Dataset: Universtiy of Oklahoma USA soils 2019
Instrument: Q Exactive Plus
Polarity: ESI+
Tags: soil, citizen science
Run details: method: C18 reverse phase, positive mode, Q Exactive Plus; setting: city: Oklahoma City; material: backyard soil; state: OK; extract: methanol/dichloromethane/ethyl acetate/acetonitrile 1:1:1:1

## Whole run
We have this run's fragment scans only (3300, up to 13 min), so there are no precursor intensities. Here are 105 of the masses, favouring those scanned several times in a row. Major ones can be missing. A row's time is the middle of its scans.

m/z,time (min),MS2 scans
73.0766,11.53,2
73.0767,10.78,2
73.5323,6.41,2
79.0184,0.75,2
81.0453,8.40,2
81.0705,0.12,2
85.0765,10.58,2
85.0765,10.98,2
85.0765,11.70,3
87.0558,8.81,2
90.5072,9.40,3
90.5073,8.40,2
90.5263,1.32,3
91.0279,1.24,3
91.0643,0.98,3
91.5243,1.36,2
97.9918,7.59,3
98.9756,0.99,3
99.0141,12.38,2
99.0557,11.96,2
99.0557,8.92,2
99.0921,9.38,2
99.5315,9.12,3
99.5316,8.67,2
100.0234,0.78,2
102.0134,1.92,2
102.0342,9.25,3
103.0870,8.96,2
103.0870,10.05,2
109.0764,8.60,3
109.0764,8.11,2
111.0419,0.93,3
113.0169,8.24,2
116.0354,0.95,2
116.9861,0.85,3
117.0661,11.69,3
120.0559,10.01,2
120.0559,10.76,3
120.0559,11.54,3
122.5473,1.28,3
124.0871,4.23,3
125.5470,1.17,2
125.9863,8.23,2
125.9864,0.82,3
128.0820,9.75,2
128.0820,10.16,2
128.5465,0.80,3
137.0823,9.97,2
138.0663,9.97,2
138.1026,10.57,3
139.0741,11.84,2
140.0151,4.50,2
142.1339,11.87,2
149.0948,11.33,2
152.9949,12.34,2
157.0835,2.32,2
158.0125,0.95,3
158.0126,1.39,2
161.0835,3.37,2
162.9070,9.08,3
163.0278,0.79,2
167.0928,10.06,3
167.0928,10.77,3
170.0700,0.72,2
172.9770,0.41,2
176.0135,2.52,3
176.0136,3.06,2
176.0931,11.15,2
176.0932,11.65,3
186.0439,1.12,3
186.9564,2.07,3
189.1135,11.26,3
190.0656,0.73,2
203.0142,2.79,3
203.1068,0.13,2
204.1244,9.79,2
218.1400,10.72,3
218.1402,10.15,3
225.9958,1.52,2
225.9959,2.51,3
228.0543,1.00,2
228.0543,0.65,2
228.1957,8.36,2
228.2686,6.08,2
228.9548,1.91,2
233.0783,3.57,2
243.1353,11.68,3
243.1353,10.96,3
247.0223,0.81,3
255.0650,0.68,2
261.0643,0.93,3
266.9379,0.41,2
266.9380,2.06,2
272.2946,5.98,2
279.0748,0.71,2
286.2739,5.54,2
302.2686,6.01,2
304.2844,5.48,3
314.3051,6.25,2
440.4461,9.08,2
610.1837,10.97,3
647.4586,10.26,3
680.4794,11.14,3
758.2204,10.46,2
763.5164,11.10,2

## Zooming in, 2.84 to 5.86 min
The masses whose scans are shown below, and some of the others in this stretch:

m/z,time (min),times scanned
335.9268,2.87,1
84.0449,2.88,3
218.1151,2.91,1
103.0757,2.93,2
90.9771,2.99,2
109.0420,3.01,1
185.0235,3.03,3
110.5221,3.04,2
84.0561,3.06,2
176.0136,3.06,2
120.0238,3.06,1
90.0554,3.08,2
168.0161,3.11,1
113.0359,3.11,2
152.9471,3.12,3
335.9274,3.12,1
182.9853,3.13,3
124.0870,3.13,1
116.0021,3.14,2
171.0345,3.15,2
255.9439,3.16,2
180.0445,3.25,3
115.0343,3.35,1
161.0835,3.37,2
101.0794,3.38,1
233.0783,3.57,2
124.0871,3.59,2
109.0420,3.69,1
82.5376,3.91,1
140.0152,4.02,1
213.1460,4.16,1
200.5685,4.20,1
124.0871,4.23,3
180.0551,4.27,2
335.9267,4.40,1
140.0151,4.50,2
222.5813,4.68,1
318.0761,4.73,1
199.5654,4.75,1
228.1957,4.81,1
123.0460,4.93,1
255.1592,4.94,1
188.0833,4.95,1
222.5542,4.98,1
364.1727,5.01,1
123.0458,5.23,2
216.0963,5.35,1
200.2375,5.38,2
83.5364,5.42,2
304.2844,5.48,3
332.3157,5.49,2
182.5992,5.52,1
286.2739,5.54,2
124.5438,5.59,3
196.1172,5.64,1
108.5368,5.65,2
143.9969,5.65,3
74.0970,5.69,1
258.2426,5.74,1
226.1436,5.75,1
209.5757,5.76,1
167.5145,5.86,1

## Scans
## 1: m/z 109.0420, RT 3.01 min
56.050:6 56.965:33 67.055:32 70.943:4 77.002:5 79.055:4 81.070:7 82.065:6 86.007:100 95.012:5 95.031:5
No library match. No formula scored well.

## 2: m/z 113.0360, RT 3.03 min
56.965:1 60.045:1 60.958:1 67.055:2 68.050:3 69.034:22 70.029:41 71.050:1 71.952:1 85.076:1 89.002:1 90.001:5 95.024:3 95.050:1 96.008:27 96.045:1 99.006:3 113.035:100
Tentatively Uracil, O=c1cc[nH]c(=O)[nH]1 (C4H4N2O2, [M+H]+).
Ranked candidates for C4H4N2O2 [M+H]+: Uracil, O=c1cc[nH]c(=O)[nH]1: 52%; not listed: 48%
Peak formulas, by exact mass: 113.035: C4H5N2O2+ precursor; 96.008: C4H2NO2+ (loss of NH3); 95.024: C4H3N2O+ (loss of H2O); 70.029: C3H4NO+ (loss of HNCO)

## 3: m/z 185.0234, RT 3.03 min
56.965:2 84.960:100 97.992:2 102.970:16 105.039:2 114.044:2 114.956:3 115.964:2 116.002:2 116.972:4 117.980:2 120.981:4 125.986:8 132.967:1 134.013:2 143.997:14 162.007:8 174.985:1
Likely calcium adduct ion: CaC5H9N2O3+.

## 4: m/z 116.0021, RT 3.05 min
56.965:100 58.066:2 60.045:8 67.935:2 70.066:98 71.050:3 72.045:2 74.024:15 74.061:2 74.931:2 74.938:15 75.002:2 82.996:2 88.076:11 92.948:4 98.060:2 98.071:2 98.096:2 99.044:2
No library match. No formula scored well.

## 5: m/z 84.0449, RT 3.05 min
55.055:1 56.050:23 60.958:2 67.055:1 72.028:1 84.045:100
C4H6NO+; most likely C4H5NO as [M+H]+. No structure assigned. This scan alone may not settle the call.
Peak formulas, by exact mass: 84.045: C4H6NO+ precursor; 56.050: C3H6N+ (loss of CO)

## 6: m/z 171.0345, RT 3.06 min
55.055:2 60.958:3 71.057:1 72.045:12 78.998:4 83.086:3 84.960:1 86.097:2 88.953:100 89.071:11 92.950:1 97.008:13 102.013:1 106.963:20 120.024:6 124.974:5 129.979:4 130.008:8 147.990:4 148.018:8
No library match. No formula scored well.

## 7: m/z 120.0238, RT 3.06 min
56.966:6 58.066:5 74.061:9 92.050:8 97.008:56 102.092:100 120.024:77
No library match. No formula scored well.

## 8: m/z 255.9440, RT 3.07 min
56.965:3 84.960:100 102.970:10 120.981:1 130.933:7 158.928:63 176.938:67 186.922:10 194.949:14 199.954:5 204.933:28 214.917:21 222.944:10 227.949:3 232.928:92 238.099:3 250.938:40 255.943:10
Reads as inorganic or metal-containing ion.

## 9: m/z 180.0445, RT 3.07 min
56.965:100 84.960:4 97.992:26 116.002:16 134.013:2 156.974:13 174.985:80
Likely calcium adduct ion: CaC6H10N3O+.

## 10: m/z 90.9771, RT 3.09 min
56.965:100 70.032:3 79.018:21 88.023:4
Reads as salt cluster ion. This scan alone may not settle the call.

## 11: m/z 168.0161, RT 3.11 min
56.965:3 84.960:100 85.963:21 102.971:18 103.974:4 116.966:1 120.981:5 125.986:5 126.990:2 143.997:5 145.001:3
Reads as inorganic or metal-containing ion.

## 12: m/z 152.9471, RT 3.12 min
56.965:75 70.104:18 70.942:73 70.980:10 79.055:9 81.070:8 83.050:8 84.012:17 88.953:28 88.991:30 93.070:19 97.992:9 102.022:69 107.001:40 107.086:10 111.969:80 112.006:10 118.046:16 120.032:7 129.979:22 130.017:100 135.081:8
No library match. No formula scored well.

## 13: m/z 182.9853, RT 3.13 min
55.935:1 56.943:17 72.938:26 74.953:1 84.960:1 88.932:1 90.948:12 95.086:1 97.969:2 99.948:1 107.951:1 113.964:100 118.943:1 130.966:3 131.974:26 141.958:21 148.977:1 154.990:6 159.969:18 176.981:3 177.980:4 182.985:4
Reads as inorganic or metal-containing ion.

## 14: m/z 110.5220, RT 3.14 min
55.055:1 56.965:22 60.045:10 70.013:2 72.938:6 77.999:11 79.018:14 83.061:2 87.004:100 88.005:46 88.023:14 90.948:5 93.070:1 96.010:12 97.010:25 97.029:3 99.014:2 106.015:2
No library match. No formula scored well.

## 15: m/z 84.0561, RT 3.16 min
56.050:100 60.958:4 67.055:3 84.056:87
C3H6N3+; most likely C3H5N3 as [M+H]+. No structure assigned.

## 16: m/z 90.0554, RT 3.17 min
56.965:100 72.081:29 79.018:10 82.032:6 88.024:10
Best ion formula, uncertain: C3H8NO2+. Some main peaks are unassigned, so the spectrum may be mixed.

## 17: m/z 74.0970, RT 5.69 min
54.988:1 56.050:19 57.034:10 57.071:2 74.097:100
Best ion formula, uncertain: C4H12N+.

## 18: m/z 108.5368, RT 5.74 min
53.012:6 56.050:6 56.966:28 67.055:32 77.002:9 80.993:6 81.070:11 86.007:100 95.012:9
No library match. No formula scored well.

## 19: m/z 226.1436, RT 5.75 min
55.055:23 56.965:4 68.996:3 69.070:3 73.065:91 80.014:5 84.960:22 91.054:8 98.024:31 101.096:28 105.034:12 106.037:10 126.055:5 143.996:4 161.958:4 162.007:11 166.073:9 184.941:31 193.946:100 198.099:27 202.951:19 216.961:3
Best ion formula, uncertain: C12H20NO3+. Some main peaks are unassigned, so the spectrum may be mixed.

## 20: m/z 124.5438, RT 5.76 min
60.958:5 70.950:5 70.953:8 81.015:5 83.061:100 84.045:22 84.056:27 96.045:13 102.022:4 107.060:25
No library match. No formula scored well.

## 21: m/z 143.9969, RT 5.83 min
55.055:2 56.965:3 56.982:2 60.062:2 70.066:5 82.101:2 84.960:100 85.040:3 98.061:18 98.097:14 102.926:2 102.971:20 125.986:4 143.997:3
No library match. No formula scored well.

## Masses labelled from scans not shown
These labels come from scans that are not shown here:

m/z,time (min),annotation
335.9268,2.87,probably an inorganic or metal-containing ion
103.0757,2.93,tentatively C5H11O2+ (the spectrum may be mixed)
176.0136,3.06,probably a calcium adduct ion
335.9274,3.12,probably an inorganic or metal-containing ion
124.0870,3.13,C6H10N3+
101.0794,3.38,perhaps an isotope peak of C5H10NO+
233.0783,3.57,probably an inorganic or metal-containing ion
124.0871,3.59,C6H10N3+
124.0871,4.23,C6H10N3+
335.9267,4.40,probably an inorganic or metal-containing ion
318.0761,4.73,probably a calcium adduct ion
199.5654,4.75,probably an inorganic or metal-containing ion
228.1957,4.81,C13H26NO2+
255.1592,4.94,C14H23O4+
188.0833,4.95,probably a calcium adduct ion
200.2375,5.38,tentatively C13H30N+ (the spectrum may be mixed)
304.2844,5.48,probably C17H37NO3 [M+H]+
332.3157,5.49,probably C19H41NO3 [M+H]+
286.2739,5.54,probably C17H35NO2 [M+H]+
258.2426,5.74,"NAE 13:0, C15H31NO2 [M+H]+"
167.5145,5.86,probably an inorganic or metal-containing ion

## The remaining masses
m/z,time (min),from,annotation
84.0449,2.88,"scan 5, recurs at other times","probably C4H5NO [M+H]+ (perhaps background, or a peak's tail)"
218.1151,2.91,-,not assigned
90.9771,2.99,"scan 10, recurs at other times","probably a salt cluster ion (perhaps background, or a peak's tail)"
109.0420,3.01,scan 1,not assigned
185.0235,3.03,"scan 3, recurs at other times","probably a calcium adduct ion (perhaps background, or a peak's tail)"
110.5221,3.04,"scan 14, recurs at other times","not assigned (perhaps background, or a peak's tail)"
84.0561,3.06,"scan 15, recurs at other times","probably C3H5N3 [M+H]+ (perhaps background, or a peak's tail)"
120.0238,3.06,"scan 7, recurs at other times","not assigned (perhaps background, or a peak's tail)"
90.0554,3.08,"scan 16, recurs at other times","tentatively C3H8NO2+ (the spectrum may be mixed) (perhaps background, or a peak's tail)"
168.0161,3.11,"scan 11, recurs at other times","probably an inorganic or metal-containing ion (perhaps background, or a peak's tail)"
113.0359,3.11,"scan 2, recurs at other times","tentatively Uracil, C4H4N2O2 [M+H]+ (perhaps background, or a peak's tail)"
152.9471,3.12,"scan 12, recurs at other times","not assigned (perhaps background, or a peak's tail)"
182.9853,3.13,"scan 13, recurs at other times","probably an inorganic or metal-containing ion (perhaps background, or a peak's tail)"
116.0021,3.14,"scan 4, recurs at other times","not assigned (perhaps background, or a peak's tail)"
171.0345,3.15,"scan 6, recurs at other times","not assigned (perhaps background, or a peak's tail)"
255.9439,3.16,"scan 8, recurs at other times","probably an inorganic or metal-containing ion (perhaps background, or a peak's tail)"
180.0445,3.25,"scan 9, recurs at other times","probably a calcium adduct ion (perhaps background, or a peak's tail)"
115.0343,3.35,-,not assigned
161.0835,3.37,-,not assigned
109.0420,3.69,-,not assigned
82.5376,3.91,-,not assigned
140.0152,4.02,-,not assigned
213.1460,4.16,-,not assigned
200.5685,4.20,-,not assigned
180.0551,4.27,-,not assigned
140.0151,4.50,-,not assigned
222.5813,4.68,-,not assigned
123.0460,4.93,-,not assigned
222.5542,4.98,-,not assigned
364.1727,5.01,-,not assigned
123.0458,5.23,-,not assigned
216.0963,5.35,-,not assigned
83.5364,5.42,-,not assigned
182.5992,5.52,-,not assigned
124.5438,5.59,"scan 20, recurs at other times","not assigned (perhaps background, or a peak's tail)"
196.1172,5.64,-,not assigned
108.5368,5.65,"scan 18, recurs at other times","not assigned (perhaps background, or a peak's tail)"
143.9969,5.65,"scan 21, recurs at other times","not assigned (perhaps background, or a peak's tail)"
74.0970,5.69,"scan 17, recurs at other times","tentatively C4H12N+ (perhaps background, or a peak's tail)"
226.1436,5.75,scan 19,tentatively C12H20NO3+ (the spectrum may be mixed)
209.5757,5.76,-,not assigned